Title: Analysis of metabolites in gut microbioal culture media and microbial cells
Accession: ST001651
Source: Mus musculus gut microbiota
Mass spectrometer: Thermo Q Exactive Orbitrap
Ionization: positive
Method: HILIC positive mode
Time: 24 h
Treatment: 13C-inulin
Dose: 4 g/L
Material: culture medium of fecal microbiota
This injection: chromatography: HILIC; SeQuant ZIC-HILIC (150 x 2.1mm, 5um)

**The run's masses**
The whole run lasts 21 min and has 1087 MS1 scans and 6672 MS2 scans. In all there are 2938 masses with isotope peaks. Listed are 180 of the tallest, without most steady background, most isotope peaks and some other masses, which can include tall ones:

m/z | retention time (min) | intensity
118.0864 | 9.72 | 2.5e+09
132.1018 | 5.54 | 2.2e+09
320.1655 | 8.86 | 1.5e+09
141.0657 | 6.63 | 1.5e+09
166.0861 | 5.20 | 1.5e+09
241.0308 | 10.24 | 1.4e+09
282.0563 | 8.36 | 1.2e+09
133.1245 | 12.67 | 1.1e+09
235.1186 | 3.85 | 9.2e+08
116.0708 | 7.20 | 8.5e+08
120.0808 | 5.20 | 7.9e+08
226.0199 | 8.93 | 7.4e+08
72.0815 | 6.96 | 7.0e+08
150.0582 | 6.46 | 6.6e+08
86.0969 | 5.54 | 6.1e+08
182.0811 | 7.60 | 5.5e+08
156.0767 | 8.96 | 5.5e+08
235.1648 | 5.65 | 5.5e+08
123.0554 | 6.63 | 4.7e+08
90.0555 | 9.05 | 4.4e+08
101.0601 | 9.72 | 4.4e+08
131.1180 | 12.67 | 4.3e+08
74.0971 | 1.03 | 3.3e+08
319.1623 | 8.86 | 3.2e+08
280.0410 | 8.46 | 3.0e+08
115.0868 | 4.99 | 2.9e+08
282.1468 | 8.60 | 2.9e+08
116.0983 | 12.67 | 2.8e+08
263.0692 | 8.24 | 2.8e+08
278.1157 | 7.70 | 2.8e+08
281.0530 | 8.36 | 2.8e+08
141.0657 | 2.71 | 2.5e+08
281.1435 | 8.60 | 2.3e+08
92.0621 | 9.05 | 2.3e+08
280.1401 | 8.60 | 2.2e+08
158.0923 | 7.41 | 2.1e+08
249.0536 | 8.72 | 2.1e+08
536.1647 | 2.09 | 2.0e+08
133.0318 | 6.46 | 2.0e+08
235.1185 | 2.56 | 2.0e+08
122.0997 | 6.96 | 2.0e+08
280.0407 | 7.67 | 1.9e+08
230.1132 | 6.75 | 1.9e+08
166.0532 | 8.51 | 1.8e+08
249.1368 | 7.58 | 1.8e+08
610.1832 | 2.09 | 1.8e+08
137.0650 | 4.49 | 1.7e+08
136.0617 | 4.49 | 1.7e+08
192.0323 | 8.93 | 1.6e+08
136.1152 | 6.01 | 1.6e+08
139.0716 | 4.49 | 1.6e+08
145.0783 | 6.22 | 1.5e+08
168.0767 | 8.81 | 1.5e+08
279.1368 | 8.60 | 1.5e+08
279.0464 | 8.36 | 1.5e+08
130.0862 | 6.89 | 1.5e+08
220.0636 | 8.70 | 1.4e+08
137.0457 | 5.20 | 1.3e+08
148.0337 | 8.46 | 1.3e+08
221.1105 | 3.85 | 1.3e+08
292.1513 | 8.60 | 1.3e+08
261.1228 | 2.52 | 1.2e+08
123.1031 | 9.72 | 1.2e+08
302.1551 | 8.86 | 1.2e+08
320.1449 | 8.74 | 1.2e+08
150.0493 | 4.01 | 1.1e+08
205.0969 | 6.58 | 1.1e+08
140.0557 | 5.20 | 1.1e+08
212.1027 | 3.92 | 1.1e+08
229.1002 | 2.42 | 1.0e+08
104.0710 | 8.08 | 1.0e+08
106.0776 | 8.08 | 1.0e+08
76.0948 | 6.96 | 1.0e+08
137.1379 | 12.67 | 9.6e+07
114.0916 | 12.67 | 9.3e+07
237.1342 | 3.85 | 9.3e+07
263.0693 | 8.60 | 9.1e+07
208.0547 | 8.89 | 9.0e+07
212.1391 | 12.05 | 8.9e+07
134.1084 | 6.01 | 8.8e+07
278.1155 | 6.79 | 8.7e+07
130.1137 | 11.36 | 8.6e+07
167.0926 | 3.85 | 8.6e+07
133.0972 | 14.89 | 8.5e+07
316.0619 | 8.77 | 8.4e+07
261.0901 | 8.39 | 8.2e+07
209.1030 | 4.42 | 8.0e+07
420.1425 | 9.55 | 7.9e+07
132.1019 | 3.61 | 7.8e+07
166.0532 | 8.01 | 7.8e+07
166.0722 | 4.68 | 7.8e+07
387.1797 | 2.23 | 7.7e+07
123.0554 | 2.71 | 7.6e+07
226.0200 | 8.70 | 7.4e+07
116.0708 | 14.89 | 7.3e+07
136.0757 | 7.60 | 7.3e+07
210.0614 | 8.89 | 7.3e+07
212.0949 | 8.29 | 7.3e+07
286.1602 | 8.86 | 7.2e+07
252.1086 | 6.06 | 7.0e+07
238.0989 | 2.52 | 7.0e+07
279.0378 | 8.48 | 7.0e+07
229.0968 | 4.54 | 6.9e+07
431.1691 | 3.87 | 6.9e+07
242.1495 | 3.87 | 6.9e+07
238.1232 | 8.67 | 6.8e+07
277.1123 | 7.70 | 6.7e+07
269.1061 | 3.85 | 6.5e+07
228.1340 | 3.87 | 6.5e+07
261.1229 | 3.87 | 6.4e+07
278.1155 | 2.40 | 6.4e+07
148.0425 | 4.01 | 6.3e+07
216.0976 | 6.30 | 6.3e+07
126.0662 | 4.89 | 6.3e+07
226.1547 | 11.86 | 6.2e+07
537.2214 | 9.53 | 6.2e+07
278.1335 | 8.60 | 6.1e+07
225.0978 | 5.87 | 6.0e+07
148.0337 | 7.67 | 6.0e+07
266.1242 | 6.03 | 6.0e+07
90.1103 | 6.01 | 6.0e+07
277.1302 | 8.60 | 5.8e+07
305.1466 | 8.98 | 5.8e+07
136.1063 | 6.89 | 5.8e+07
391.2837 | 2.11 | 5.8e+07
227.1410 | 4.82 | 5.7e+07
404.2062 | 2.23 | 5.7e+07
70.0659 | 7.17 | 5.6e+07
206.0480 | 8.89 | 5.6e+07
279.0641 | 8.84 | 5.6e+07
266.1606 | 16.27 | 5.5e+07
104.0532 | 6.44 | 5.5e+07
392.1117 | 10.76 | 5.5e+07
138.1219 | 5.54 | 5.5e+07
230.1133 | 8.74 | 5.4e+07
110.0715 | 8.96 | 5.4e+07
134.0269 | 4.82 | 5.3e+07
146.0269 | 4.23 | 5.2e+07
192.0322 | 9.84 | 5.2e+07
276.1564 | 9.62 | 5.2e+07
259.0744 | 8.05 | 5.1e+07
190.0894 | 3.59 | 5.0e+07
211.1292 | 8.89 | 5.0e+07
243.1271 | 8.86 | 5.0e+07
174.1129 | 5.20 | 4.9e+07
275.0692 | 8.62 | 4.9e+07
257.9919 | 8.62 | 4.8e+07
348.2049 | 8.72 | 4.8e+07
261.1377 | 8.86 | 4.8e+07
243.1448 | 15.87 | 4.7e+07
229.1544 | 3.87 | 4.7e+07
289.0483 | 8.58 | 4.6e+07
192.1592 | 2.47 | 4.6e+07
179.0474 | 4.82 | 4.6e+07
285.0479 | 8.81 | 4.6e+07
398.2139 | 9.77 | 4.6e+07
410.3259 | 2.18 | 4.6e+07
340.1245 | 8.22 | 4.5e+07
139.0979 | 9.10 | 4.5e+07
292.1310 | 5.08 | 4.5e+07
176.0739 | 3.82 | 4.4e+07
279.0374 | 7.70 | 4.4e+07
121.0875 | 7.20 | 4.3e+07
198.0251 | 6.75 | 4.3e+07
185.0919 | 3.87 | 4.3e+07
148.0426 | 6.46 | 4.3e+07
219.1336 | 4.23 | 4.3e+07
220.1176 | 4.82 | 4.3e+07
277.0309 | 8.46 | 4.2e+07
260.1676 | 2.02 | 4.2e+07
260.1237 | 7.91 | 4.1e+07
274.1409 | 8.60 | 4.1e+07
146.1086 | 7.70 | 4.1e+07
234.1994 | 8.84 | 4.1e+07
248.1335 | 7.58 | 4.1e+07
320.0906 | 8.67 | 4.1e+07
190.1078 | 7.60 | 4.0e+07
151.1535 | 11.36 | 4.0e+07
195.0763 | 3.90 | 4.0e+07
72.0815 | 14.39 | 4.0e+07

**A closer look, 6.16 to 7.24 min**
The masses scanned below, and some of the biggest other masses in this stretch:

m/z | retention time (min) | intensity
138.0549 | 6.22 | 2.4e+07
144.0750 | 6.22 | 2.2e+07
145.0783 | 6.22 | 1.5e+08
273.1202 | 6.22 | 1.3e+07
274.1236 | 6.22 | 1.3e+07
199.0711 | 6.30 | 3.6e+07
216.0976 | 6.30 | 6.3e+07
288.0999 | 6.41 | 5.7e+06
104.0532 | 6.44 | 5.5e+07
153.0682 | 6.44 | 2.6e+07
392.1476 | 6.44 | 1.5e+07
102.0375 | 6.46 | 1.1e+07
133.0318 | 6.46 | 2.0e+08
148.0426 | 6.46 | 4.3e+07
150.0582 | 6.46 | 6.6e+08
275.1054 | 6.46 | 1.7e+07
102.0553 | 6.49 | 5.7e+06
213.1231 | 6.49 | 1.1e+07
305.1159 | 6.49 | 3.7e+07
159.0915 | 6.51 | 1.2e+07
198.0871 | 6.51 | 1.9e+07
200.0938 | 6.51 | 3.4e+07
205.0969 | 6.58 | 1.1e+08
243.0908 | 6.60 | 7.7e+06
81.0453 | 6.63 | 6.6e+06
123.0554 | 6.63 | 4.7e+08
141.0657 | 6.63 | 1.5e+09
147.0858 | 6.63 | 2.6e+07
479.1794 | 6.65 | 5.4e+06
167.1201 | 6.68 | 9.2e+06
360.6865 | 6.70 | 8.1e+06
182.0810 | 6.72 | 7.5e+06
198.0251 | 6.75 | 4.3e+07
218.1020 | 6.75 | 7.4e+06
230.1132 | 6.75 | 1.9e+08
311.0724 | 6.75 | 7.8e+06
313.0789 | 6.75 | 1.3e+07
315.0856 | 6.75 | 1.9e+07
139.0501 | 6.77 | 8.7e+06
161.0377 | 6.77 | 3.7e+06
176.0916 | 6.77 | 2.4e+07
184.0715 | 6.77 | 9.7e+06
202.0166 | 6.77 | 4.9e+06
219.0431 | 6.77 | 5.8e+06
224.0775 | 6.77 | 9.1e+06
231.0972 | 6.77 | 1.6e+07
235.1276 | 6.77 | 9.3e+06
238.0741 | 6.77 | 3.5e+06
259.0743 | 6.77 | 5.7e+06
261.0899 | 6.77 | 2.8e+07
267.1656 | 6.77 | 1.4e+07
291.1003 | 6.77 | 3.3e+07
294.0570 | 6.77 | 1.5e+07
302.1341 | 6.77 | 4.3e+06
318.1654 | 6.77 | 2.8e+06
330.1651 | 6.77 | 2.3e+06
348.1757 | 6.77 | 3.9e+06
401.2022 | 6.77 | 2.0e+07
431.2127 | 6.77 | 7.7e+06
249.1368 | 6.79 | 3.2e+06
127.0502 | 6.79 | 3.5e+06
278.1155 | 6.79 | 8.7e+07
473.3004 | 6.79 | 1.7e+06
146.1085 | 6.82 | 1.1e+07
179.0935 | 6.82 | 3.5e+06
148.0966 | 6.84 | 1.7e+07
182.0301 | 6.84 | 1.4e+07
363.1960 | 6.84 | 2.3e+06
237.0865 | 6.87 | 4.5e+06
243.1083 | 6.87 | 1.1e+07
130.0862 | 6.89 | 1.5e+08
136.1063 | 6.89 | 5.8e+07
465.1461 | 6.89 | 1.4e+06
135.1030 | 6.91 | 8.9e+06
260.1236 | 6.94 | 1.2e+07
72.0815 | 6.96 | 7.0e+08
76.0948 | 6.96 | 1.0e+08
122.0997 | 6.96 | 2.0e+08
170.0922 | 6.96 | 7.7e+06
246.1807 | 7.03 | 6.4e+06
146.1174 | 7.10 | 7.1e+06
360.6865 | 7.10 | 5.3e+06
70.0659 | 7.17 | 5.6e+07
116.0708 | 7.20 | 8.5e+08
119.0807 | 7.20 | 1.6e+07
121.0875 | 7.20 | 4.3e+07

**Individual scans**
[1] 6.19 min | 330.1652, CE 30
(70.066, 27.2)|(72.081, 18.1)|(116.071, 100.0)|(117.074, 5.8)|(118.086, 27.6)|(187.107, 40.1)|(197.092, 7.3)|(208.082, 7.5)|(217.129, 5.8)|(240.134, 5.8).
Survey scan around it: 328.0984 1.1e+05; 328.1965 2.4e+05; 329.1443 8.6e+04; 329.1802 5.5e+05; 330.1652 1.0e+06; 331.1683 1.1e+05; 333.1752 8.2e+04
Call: Tentatively Asp-Val-Pro, CC(C)C(NC(=O)C(N)CC(=O)O)C(=O)N1CCCC1C(=O)O or a related isomer (C14H23N3O6, [M+H]+). Confidence 0.51.
Candidates for C14H23N3O6 [M+H]+, with the chance of each: Asp-Val-Pro, CC(C)C(NC(=O)C(N)CC(=O)O)C(=O)N1CCCC1C(=O)O: 36%; other: 64%
Peaks: 70.066: C4H8N+; 72.081: C4H10N+; 116.071: C5H10NO2+; 118.086: C5H12NO2+; 187.107: C8H15N2O3+ (loss of C6H9NO3); 197.092: C9H13N2O3+ (loss of C5H11NO3); 208.082: C7H14NO6+ (loss of C7H10N2); 240.134: C11H18N3O3+ (loss of C3H6O3)

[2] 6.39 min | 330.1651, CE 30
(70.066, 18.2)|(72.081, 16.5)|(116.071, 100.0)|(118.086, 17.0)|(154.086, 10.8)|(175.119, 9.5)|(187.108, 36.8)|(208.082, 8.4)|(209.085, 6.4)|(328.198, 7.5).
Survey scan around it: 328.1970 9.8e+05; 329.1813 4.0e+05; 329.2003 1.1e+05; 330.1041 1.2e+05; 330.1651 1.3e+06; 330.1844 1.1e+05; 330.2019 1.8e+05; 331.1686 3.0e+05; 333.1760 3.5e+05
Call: Tentatively Asp-Val-Pro, CC(C)C(NC(=O)C(N)CC(=O)O)C(=O)N1CCCC1C(=O)O or a related isomer (C14H23N3O6, [M+H]+). Confidence 0.51.
Candidates for C14H23N3O6 [M+H]+, with the chance of each: Asp-Val-Pro, CC(C)C(NC(=O)C(N)CC(=O)O)C(=O)N1CCCC1C(=O)O: 36%; other: 64%
Peaks: 70.066: C4H8N+; 72.081: C4H10N+; 116.071: C5H10NO2+; 118.086: C5H12NO2+; 154.086: C8H12NO2+ (loss of C6H12N2O4); 187.108: C8H15N2O3+ (loss of C6H9NO3); 208.082: C7H14NO6+ (loss of C7H10N2)

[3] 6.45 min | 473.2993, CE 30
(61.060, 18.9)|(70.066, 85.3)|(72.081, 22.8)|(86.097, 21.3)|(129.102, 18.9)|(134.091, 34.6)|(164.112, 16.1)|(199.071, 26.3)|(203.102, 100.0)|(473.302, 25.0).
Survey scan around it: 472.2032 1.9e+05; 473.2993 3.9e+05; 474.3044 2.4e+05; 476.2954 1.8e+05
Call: Low-mass fragments fit 86.097 C5H12N+, 72.081 C4H10N+, 70.066 C4H8N+. Possible markers: 86.097 (leucine or isoleucine immonium), 70.066 (proline immonium).

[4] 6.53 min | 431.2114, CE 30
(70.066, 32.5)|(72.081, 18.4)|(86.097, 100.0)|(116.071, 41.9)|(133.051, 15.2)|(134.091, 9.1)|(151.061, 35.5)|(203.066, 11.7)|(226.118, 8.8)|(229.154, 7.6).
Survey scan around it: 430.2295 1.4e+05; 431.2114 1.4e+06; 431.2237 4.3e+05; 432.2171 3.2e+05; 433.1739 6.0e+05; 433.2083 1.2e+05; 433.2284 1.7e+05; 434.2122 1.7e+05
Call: Ion C18H31N4O8+, likely [M+H]+ of C18H30N4O8; structure open. A better scan would help confirm this. Confidence 0.90.
Candidates for C18H30N4O8 [M+H]+, with the chance of each: CC(C)CC(NC(=O)C(CC(=O)O)NC(=O)C(N)CO)C(=O)N1CCCC1C(=O)O (in silico): 8%; CCC(C)C(NC(=O)C(CC(=O)O)NC(=O)C(N)CO)C(=O)N1CCCC1C(=O)O (in silico): 3%; other: 89%
Peaks: 70.066: C4H8N+; 72.081: C4H10N+; 86.097: C5H12N+; 116.071: C5H10NO2+; 133.051: C6H5N4+; 151.061: C6H7N4O+; 203.066: C7H11N2O5+; 226.118: C10H16N3O3+; 229.154: C11H21N2O3+

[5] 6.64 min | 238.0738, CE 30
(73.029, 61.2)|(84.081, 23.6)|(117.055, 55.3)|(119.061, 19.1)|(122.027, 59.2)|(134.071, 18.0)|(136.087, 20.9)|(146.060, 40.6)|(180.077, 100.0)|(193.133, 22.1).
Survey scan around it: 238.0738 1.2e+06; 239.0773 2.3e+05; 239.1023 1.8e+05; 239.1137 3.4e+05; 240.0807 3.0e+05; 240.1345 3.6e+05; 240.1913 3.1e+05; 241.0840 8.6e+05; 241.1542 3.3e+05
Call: Low-mass fragments fit 136.087 C7H10N3+, 134.071 C7H8N3+, 117.055 C5H9O3+, 84.081 C5H10N+, 73.029 C3H5O2+. Possible markers: 84.081 (lysine or pipecolate immonium).

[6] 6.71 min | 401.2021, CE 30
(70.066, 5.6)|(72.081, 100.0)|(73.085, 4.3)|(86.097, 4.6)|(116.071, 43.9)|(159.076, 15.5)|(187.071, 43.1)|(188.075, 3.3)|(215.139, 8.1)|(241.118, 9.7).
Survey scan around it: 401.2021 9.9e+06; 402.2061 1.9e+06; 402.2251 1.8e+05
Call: Ion C17H29N4O7+, likely [M+H]+ of C17H28N4O7; structure open. Confidence 0.98.
Peaks: 70.066: C4H8N+; 72.081: C4H10N+; 86.097: C5H12N+; 116.071: C5H10NO2+; 159.076: C6H11N2O3+; 187.071: C7H11N2O4+; 215.139: C10H19N2O3+ (loss of C7H10N2O4); 241.118: C11H17N2O4+ (loss of C6H12N2O3)

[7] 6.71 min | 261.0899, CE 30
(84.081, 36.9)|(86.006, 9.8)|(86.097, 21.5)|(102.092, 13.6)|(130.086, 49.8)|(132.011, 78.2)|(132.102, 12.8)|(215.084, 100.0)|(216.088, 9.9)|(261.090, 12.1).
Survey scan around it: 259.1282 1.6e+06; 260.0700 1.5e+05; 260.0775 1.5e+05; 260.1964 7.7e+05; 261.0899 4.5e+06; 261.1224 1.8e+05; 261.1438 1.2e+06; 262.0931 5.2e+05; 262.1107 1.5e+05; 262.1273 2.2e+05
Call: Ion C10H17N2O4S+, likely [M+H]+ of C10H16N2O4S; structure open. Confidence 0.78. Class: Carboxylic acids and derivatives.
Peaks: 84.081: C5H10N+ (loss of C5H7NO4S); 86.006: C3H4NS+ (loss of C7H13NO4); 86.097: C5H12N+ (loss of C5H5NO4S); 102.092: C5H12NO+ (loss of C5H5NO3S); 130.086: C6H12NO2+ (loss of C4H5NO2S); 132.011: C4H6NO2S+ (loss of C6H11NO2); 132.102: C6H14NO2+ (loss of C4H3NO2S); 215.084: C9H15N2O2S+ (loss of CH2O2); 261.090: precursor

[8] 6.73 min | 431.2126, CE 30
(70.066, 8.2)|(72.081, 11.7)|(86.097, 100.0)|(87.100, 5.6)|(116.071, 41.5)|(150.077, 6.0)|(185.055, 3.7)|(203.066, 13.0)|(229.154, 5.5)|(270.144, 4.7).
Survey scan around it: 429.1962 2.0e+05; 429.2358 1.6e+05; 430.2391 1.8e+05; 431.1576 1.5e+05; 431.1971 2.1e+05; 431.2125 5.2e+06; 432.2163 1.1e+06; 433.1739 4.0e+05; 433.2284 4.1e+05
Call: Ion C18H31N4O8+, likely [M+H]+ of C18H30N4O8; structure open. Confidence 0.98.
Candidates for C18H30N4O8 [M+H]+, with the chance of each: CC(C)CC(NC(=O)C(CC(=O)O)NC(=O)C(N)CO)C(=O)N1CCCC1C(=O)O (in silico): 9%; CCC(C)C(NC(=O)C(CC(=O)O)NC(=O)C(N)CO)C(=O)N1CCCC1C(=O)O (in silico): 3%; other: 88%
Peaks: 70.066: C4H8N+; 72.081: C4H10N+; 86.097: C5H12N+; 116.071: C5H10NO2+; 203.066: C7H11N2O5+; 229.154: C11H21N2O3+; 270.144: C12H20N3O4+ (loss of C6H11NO4)

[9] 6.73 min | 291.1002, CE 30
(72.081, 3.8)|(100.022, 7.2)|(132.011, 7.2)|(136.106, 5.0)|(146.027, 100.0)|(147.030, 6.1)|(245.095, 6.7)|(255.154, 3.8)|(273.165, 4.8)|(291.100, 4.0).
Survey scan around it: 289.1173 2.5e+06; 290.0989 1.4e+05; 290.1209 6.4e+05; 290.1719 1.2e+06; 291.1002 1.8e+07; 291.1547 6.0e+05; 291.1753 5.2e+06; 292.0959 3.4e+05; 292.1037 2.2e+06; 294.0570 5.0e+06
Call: Ion C11H19N2O5S+, likely [M+H]+ of C11H18N2O5S; structure open. Confidence 0.97. Class: Carboxylic acids and derivatives.
Candidates for C11H18N2O5S [M+H]+, with the chance of each: CC(C)C(NC(=O)C1CSCC(C(=O)O)N1)C(=O)O (in silico): 9%; CC(C)C(NC(=O)C1(C)NC(C(=O)O)CS1)C(=O)O (in silico): 8%; other: 83%
Peaks: 100.022: C4H6NS+ (loss of C7H13NO5); 132.011: C4H6NO2S+ (loss of C7H13NO3); 146.027: C5H8NO2S+ (loss of C6H11NO3); 245.095: C10H17N2O3S+ (loss of CH2O2); 291.100: precursor

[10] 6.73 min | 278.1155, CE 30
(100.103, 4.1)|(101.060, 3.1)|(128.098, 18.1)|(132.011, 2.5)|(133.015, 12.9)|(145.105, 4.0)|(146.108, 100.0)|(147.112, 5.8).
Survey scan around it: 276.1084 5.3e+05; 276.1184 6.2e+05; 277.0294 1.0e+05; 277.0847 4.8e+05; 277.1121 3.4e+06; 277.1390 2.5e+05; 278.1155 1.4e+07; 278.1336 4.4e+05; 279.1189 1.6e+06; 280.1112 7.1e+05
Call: Tentative composition C10H20N3O4S+. Another ion of the same compound would help confirm this. Much of the strong signal is not assigned to this ion.

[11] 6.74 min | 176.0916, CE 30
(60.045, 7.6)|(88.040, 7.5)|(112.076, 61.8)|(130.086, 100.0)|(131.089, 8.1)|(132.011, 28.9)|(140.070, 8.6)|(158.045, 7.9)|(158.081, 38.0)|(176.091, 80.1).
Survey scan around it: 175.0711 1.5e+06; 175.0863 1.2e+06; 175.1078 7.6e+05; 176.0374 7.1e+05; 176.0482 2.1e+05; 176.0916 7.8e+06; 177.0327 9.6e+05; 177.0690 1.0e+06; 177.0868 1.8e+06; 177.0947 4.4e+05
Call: Ion C7H14NO4+, likely [M+H]+ of C7H13NO4; structure open. Confidence 0.96.
Candidates for C7H13NO4 [M+H]+, with the chance of each: 2-(ethylamino)pentanedioic acid, CCNC(CCC(=O)O)C(=O)O: 13%; other: 87%
Peaks: 60.045: C2H6NO+ (loss of C5H8O3); 88.040: C3H6NO2+ (loss of C4H8O2); 112.076: C6H10NO+ (loss of CH2O2 + H2O); 130.086: C6H12NO2+ (loss of CH2O2); 140.070: C7H10NO2+ (loss of 2 H2O); 158.081: C7H12NO3+ (loss of H2O); 176.091: precursor

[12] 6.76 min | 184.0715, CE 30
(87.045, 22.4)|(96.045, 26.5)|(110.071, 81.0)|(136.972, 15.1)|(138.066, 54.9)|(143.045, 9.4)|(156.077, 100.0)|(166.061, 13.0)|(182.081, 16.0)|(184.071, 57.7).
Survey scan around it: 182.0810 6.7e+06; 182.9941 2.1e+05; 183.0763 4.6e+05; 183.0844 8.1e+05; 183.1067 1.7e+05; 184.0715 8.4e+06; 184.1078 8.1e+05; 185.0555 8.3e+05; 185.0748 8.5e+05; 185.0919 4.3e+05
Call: Ion formula C7H10N3O3+; adduct and structure open. Confidence 1.00. Class: Carboxylic acids and derivatives.
Peaks: 87.045: C4H7O2+ (loss of C3H3N3O); 96.045: C5H6NO+ (loss of C2H4N2O2); 110.071: C5H8N3+ (loss of C2H2O3); 138.066: C6H8N3O+ (loss of CH2O2); 143.045: C5H7N2O3+ (loss of C2H3N); 156.077: C6H10N3O2+ (loss of CO); 166.061: C7H8N3O2+ (loss of H2O); 184.071: precursor

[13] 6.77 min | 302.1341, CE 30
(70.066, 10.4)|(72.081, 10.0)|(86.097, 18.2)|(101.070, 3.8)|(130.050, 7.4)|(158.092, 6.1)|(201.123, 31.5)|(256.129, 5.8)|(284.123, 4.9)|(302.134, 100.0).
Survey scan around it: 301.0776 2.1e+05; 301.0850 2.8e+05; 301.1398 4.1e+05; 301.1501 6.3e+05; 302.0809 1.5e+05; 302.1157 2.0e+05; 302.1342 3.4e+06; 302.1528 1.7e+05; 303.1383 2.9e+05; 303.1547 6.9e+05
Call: Tentative composition C12H20N3O6+. Confidence 0.53.
Peaks: 70.066: C4H8N+; 72.081: C4H10N+; 86.097: C5H12N+; 130.050: C5H8NO3+ (loss of C7H12N2O3); 158.092: C6H12N3O2+ (loss of C6H8O4); 201.123: C9H17N2O3+ (loss of C3H3NO3); 256.129: C11H18N3O4+ (loss of CH2O2); 284.123: C12H18N3O5+ (loss of H2O); 302.134: precursor

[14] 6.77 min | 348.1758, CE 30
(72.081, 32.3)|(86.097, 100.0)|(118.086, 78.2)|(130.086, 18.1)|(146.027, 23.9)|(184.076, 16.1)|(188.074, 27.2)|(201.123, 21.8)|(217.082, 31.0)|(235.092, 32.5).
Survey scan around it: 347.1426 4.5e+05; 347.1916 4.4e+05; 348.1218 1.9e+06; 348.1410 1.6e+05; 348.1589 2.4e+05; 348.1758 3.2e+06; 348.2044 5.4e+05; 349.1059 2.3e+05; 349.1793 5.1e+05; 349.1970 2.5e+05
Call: Ion C14H26N3O7+, likely [M+H]+ of C14H25N3O7; structure open. Confidence 0.99.
Peaks: 72.081: C4H10N+; 86.097: C5H12N+; 118.086: C5H12NO2+; 130.086: C6H12NO2+; 184.076: C12H10NO+; 201.123: C9H17N2O3+ (loss of C5H9NO4); 217.082: C8H13N2O5+ (loss of C6H13NO2); 235.092: C8H15N2O6+ (loss of C6H11NO)

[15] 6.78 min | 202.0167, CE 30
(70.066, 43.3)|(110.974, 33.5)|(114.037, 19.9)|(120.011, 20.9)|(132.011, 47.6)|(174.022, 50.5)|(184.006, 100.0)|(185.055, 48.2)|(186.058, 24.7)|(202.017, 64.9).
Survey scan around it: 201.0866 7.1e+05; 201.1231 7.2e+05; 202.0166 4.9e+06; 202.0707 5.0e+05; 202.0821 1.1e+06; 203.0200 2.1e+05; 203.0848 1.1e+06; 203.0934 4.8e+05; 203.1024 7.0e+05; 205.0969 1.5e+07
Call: Ion formula C7H8NO4S+; adduct and structure open. Confidence 0.95.
Peaks: 70.066: C4H8N+ (loss of C3O4S); 114.037: C5H8NS+ (loss of C2O4); 120.011: C3H6NO2S+ (loss of C4H2O2); 132.011: C4H6NO2S+ (loss of C3H2O2); 174.022: C6H8NO3S+ (loss of CO); 184.006: C7H6NO3S+ (loss of H2O); 202.017: precursor

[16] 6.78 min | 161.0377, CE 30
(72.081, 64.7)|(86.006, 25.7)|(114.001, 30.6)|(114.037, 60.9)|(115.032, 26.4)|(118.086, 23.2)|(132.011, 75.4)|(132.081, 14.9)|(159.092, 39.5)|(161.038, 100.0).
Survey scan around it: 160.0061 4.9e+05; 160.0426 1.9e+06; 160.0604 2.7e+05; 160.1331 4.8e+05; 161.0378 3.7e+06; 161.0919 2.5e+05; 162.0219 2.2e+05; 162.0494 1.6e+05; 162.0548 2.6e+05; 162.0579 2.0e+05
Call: Tentative composition C5H9N2O2S+.

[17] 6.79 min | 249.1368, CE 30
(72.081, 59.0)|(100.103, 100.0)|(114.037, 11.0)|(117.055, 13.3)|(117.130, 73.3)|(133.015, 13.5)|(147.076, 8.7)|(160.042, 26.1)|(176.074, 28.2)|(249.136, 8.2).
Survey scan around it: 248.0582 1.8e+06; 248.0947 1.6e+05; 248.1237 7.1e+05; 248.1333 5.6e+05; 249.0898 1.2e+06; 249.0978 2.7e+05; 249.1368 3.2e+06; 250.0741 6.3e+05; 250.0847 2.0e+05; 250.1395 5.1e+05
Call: Low-mass fragments fit 72.081 C4H10N+.

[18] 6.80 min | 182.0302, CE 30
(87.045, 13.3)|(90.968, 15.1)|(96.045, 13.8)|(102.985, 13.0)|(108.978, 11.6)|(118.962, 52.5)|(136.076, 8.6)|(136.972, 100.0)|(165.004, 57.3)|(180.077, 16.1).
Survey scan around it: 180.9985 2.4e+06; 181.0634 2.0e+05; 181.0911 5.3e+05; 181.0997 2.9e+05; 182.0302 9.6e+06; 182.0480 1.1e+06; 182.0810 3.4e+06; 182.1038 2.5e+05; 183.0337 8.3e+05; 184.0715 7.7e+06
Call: Ion formula C5H12NO2S2+; adduct and structure open. Confidence 0.99.
Peaks: 87.045: C4H7O2+ (loss of CH5NS2); 90.968: C2H3S2+ (loss of C3H9NO2); 96.045: C5H6NO+; 102.985: C3H3O2S+; 108.978: C2H5OS2+ (loss of C3H7NO); 118.962: C3H3OS2+; 136.972: C3H5O2S2+ (loss of C2H7N); 165.004: C5H9O2S2+ (loss of NH3)

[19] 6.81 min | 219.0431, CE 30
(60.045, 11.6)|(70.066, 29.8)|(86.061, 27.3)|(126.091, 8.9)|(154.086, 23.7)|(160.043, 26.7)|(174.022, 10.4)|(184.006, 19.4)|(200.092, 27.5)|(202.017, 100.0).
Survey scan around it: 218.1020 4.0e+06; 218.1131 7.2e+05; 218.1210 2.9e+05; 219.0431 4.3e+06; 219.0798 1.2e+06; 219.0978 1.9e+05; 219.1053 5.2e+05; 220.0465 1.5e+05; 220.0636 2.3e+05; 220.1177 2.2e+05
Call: Tentative composition C7H11N2O4S+. Confidence 0.65.
Peaks: 60.045: C2H6NO+ (loss of C5H5NO3S); 70.066: C4H8N+ (loss of C3H3NO4S); 86.061: C4H8NO+ (loss of C3H3NO3S); 160.043: C6H10NO2S+ (loss of CHNO2); 174.022: C6H8NO3S+ (loss of CH3NO); 184.006: C7H6NO3S+ (loss of H2O + NH3); 202.017: C7H8NO4S+ (loss of NH3)

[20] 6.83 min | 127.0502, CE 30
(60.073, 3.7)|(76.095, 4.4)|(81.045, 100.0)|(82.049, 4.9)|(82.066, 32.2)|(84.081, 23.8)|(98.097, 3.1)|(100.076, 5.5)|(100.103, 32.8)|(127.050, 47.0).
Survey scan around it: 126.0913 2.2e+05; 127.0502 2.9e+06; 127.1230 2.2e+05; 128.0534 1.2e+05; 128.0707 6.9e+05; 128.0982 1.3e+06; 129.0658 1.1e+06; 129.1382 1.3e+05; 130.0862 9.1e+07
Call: Tentative composition C5H7N2O2+. May be an in-source fragment. Confidence 0.76.
Peaks: 81.045: C4H5N2+ (loss of CH2O2); 127.050: precursor

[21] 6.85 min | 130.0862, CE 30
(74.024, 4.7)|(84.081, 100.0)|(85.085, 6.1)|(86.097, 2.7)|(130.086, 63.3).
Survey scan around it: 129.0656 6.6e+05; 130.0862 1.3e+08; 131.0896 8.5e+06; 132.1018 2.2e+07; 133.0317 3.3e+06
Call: Ion C6H12NO2+, likely [M+H]+ of C6H11NO2; structure open. Confidence 0.94. Class: Carboxylic acids and derivatives.
Candidates for C6H11NO2 [M+H]+, with the chance of each: Pipecolic acid, O=C(O)C1CCCCN1: 19%; N-Methyl-L-proline, CN1CCCC1C(=O)O: 5%; cycloleucine, NC1(C(=O)O)CCCC1: 3%; other: 73%
Peaks: 74.024: C2H4NO2+ (loss of C4H8); 84.081: C5H10N+ (loss of CH2O2); 130.086: precursor

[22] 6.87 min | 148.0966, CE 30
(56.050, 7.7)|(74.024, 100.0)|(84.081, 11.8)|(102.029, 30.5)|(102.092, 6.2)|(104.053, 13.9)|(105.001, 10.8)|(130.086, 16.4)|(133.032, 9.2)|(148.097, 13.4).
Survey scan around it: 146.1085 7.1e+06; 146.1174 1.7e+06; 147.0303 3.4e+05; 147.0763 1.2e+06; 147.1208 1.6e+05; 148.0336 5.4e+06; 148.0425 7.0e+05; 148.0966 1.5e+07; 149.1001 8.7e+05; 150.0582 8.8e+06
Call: Ion formula C6H14NO3+; adduct and structure open. Confidence 1.00. Class: Carboxylic acids and derivatives.
Peaks: 56.050: C3H6N+ (loss of C3H8O3); 74.024: C2H4NO2+ (loss of C4H10O); 84.081: C5H10N+ (loss of CH2O2 + H2O); 102.092: C5H12NO+ (loss of CH2O2); 130.086: C6H12NO2+ (loss of H2O); 148.097: precursor

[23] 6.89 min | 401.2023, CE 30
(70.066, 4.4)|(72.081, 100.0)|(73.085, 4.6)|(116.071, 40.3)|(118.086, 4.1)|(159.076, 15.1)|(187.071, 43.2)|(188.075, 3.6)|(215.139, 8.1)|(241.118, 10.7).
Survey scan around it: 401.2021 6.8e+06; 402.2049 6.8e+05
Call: Ion C17H29N4O7+, likely [M+H]+ of C17H28N4O7; structure open. Confidence 0.98.
Peaks: 70.066: C4H8N+; 72.081: C4H10N+; 116.071: C5H10NO2+; 118.086: C5H12NO2+; 159.076: C6H11N2O3+; 187.071: C7H11N2O4+; 215.139: C10H19N2O3+ (loss of C7H10N2O4); 241.118: C11H17N2O4+ (loss of C6H12N2O3)

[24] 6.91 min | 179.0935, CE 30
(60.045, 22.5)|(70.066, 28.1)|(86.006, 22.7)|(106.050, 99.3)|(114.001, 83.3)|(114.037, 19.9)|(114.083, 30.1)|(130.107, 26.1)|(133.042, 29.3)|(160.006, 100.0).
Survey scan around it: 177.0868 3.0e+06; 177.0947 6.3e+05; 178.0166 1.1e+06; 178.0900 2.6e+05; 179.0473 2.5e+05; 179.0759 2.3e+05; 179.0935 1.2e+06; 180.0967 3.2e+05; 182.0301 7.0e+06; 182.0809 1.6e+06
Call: Low-mass fragments fit 70.066 C4H8N+, 60.045 C2H6NO+. Possible markers: 70.066 (proline immonium).

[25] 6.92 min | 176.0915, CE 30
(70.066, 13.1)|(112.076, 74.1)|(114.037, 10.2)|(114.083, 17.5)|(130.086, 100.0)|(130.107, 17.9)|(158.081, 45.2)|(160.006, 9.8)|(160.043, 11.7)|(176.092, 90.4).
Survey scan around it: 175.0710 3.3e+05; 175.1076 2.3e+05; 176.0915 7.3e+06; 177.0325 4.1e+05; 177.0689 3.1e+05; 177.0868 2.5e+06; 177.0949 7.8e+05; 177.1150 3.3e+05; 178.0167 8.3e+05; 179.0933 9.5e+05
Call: Ion C7H14NO4+, likely [M+H]+ of C7H13NO4; structure open. Confidence 0.98. Class: Carboxylic acids and derivatives.
Candidates for C7H13NO4 [M+H]+, with the chance of each: 2-(ethylamino)pentanedioic acid, CCNC(CCC(=O)O)C(=O)O: 13%; other: 87%
Peaks: 70.066: C4H8N+ (loss of C3H6O4); 112.076: C6H10NO+ (loss of CH2O2 + H2O); 130.086: C6H12NO2+ (loss of CH2O2); 158.081: C7H12NO3+ (loss of H2O); 176.092: precursor

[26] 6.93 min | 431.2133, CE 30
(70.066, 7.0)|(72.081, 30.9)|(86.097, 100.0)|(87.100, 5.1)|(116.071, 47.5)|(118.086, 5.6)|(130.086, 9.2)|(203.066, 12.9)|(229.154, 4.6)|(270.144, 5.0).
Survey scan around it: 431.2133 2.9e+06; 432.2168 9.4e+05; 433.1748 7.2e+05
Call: Ion C18H31N4O8+, likely [M+H]+ of C18H30N4O8; structure open. Confidence 0.97.
Candidates for C18H30N4O8 [M+H]+, with the chance of each: CC(C)CC(NC(=O)C(CC(=O)O)NC(=O)C(N)CO)C(=O)N1CCCC1C(=O)O (in silico): 9%; CCC(C)C(NC(=O)C(CC(=O)O)NC(=O)C(N)CO)C(=O)N1CCCC1C(=O)O (in silico): 3%; other: 88%
Peaks: 70.066: C4H8N+; 72.081: C4H10N+; 86.097: C5H12N+; 116.071: C5H10NO2+; 118.086: C5H12NO2+; 130.086: C6H12NO2+; 203.066: C7H11N2O5+; 229.154: C11H21N2O3+; 270.144: C12H20N3O4+ (loss of C6H11NO4)

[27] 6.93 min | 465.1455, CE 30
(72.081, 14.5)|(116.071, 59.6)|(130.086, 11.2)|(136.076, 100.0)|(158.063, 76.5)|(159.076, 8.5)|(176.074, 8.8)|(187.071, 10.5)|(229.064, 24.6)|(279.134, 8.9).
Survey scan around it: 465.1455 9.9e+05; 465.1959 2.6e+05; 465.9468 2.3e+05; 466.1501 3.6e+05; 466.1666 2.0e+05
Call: Low-mass fragments fit 159.076 C6H11N2O3+, 116.071 C5H10NO2+, 72.081 C4H10N+.

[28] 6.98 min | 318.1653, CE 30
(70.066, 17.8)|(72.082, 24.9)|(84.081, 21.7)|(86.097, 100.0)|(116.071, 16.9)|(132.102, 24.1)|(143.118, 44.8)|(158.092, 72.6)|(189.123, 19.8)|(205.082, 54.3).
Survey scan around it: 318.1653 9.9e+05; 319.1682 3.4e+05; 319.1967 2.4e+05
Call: Tentative composition C13H24N3O6+. Confidence 0.60.
Candidates for C13H23N3O6 [M+H]+, with the chance of each: Leu-Asp-Ala, CC(C)CC(N)C(=O)NC(CC(=O)O)C(=O)NC(C)C(=O)O: 18%; Leu-Gly-Glu, CC(C)CC(N)C(=O)NCC(=O)NC(CCC(=O)O)C(=O)O: 13%; Ile-Asp-Ala, CCC(C)C(N)C(=O)NC(CC(=O)O)C(=O)NC(C)C(=O)O: 10%; other: 59%
Peaks: 70.066: C4H8N+; 72.082: C4H10N+; 84.081: C5H10N+; 86.097: C5H12N+; 116.071: C5H10NO2+; 132.102: C6H14NO2+ (loss of C7H10N2O4); 143.118: C7H15N2O+ (loss of C6H9NO5); 158.092: C6H12N3O2+ (loss of C7H12O4); 189.123: C8H17N2O3+ (loss of C5H7NO3); 205.082: C7H13N2O5+ (loss of C6H11NO)

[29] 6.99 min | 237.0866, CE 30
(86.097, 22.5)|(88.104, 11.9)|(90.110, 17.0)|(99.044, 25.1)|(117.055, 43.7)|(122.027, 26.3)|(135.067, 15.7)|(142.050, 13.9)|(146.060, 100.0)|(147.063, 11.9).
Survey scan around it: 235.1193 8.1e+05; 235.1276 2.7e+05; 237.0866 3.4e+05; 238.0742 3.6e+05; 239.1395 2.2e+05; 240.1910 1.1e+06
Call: Tentative composition C11H13N2O4+. This spectrum alone may not be enough to confirm it. Confidence 0.80.
Candidates for C11H12N2O4 [M+H]+, with the chance of each: 3-(3-hydroxy-2-oxo-2,3-dihydro-1H-indol-3-yl)-alanine, NC(CC1(O)C(=O)Nc2ccccc21)C(=O)O: 17%; O=C(O)C1CC2(O)c3ccccc3NC2(O)N1: 3%; other: 80%
Peaks: 99.044: C5H7O2+ (loss of C6H6N2O2); 117.055: C5H9O3+ (loss of C6H4N2O); 142.050: C6H8NO3+ (loss of C5H5NO); 146.060: C9H8NO+ (loss of C2H5NO3)

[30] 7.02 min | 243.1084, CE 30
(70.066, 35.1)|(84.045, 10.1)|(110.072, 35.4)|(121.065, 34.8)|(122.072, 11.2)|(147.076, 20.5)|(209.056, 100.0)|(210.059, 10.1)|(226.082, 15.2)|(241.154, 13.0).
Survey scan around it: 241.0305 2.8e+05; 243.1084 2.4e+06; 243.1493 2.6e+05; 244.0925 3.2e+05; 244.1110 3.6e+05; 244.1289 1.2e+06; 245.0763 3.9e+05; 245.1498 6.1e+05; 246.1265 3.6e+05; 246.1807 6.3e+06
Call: Ion formula C9H15N4O4+; adduct and structure open. Another ion of the same compound would help confirm this. Confidence 0.92.
Peaks: 70.066: C4H8N+ (loss of C5H7N3O4); 84.045: C4H6NO+ (loss of C5H9N3O3); 110.072: C5H8N3+ (loss of C4H7NO4); 122.072: C6H8N3+ (loss of C3H7NO4); 147.076: C5H11N2O3+ (loss of C4H4N2O); 226.082: C9H12N3O4+ (loss of NH3)

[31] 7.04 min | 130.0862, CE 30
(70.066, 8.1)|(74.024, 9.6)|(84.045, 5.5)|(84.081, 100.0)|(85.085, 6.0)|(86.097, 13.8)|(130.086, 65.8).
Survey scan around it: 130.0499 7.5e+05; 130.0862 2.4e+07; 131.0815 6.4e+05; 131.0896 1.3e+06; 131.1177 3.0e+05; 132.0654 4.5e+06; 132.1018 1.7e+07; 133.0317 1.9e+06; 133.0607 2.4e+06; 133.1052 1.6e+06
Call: Ion formula C6H12NO2+; adduct and structure open. Confidence 1.00. Class: Carboxylic acids and derivatives.
Peaks: 70.066: C4H8N+ (loss of C2H4O2); 74.024: C2H4NO2+ (loss of C4H8); 84.045: C4H6NO+ (loss of C2H6O); 84.081: C5H10N+ (loss of CH2O2); 86.097: C5H12N+ (loss of CO2); 130.086: precursor

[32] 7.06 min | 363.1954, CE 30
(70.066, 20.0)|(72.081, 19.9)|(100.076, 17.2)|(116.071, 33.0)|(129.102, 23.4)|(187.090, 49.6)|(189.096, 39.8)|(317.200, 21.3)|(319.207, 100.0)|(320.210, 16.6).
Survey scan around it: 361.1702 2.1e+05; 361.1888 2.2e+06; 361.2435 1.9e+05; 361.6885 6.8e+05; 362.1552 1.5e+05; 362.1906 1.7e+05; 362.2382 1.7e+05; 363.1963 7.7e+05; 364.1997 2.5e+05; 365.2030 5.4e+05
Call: Mass differences fit CO2 to 319.207. Low-mass fragments fit 116.071 C5H10NO2+, 100.076 C5H10NO+, 72.081 C4H10N+, 70.066 C4H8N+. Possible markers: 70.066 (proline immonium).

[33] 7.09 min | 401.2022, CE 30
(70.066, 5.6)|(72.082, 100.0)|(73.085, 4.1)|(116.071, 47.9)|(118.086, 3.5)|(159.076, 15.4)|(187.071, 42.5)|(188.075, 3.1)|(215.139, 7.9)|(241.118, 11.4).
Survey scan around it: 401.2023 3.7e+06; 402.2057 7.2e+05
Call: Ion C17H29N4O7+, likely [M+H]+ of C17H28N4O7; structure open. Confidence 0.98.
Peaks: 70.066: C4H8N+; 72.082: C4H10N+; 116.071: C5H10NO2+; 159.076: C6H11N2O3+; 187.071: C7H11N2O4+; 215.139: C10H19N2O3+ (loss of C7H10N2O4); 241.118: C11H17N2O4+ (loss of C6H12N2O3)

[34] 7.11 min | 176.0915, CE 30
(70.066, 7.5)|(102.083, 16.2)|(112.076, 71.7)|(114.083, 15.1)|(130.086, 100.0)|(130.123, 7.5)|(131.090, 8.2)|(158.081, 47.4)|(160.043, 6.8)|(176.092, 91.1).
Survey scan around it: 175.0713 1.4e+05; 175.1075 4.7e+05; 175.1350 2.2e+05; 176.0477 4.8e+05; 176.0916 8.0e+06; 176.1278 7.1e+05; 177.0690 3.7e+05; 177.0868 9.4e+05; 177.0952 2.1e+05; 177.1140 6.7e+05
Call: Ion C7H14NO4+, likely [M+H]+ of C7H13NO4; structure open. Confidence 0.98.
Candidates for C7H13NO4 [M+H]+, with the chance of each: 2-(ethylamino)pentanedioic acid, CCNC(CCC(=O)O)C(=O)O: 13%; other: 87%
Peaks: 70.066: C4H8N+ (loss of C3H6O4); 112.076: C6H10NO+ (loss of CH2O2 + H2O); 130.086: C6H12NO2+ (loss of CH2O2); 158.081: C7H12NO3+ (loss of H2O); 176.092: precursor

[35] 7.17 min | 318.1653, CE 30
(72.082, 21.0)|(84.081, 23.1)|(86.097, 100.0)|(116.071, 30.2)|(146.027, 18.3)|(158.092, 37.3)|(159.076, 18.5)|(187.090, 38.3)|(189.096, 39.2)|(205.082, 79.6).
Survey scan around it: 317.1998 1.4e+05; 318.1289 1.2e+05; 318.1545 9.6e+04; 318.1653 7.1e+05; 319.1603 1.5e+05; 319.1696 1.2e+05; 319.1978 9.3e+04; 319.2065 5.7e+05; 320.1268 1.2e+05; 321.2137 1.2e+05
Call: Ion C13H24N3O6+, likely [M+H]+ of C13H23N3O6; structure open. Confidence 0.96.
Peaks: 72.082: C4H10N+; 84.081: C5H10N+; 86.097: C5H12N+; 116.071: C5H10NO2+; 158.092: C6H12N3O2+ (loss of C7H12O4); 159.076: C6H11N2O3+ (loss of C7H13NO3); 205.082: C7H13N2O5+ (loss of C6H11NO)

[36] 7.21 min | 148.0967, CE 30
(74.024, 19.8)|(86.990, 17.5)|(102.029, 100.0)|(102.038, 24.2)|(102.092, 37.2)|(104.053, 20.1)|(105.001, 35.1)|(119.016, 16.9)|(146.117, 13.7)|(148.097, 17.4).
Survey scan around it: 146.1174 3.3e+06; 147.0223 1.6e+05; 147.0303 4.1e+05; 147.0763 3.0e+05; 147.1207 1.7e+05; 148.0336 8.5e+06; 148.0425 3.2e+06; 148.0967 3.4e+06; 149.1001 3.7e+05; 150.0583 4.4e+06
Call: Ion formula C6H14NO3+; adduct and structure open. Much of the strong signal is not assigned to this ion. The spectrum may be mixed.

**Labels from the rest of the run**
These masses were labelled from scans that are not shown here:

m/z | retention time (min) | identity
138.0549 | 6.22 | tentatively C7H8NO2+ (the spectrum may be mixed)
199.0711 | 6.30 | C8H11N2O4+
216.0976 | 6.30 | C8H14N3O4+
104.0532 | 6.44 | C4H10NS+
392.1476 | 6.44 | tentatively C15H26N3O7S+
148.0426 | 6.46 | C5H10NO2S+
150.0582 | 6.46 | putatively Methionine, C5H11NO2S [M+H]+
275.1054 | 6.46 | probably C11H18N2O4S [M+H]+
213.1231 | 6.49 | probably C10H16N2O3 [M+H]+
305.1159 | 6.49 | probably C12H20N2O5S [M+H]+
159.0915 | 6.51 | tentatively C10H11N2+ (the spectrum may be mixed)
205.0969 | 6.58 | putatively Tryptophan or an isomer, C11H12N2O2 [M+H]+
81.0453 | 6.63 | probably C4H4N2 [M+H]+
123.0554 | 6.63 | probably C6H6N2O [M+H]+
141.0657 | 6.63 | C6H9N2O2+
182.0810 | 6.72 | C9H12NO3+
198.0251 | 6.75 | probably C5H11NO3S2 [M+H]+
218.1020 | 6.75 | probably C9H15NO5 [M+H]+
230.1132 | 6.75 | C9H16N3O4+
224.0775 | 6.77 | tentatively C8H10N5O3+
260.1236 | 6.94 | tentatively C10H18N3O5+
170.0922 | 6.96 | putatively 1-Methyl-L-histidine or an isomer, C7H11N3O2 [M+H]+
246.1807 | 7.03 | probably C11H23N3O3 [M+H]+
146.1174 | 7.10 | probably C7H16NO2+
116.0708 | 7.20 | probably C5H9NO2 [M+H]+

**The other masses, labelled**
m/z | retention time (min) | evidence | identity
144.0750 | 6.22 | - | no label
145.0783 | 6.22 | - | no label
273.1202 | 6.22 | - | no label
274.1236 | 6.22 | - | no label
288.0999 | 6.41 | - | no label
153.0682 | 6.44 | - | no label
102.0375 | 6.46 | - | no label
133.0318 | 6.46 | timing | probably [M+H-NH3]+ of the molecule that gives 150.0582 (putatively Methionine)
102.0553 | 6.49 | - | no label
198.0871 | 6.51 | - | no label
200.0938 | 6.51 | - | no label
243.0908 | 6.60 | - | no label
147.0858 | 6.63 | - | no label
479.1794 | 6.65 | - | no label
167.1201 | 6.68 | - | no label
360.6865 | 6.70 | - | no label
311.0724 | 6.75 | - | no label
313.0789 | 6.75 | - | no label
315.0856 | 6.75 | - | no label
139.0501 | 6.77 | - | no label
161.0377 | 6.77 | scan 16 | tentatively C5H9N2O2S+
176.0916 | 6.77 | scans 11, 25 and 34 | probably C7H13NO4 [M+H]+
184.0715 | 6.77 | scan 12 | C7H10N3O3+
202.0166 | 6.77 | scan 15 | C7H8NO4S+
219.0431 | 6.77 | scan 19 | tentatively C7H11N2O4S+
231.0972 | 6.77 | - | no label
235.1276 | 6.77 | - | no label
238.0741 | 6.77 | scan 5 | no label
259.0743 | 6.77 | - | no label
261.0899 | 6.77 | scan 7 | probably C10H16N2O4S [M+H]+
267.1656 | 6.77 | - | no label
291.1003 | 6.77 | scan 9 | probably C11H18N2O5S [M+H]+
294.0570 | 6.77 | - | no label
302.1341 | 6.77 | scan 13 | tentatively C12H20N3O6+
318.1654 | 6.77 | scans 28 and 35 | probably C13H23N3O6 [M+H]+
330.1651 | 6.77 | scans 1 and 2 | tentatively Asp-Val-Pro or an isomer, C14H23N3O6 [M+H]+
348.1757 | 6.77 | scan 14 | probably C14H25N3O7 [M+H]+
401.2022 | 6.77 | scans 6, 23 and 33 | probably C17H28N4O7 [M+H]+
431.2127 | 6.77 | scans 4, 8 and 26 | probably C18H30N4O8 [M+H]+
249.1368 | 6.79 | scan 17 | no label
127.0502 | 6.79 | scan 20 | tentatively C5H7N2O2+
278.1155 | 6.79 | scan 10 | tentatively C10H20N3O4S+ (the spectrum may be mixed)
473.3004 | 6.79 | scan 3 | no label
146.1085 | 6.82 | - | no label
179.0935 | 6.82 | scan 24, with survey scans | probably an isotope peak of 176.0916
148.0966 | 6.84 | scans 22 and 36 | C6H14NO3+
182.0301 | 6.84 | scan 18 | C5H12NO2S2+
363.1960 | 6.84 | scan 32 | no label
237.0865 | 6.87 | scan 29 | tentatively C11H13N2O4+
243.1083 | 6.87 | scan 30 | probably C9H15N4O4+
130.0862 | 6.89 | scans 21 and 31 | probably C6H11NO2 [M+H]+
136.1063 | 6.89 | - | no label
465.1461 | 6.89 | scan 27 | no label
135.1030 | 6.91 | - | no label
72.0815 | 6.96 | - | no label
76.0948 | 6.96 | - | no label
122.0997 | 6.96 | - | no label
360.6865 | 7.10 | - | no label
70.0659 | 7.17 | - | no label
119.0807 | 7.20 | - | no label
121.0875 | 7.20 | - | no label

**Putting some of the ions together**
- At 6.46 min, 2 masses probably come from one molecule, putatively Methionine (C5H11NO2S): 150.0582 [M+H]+ and 133.0318 [M+H-NH3]+.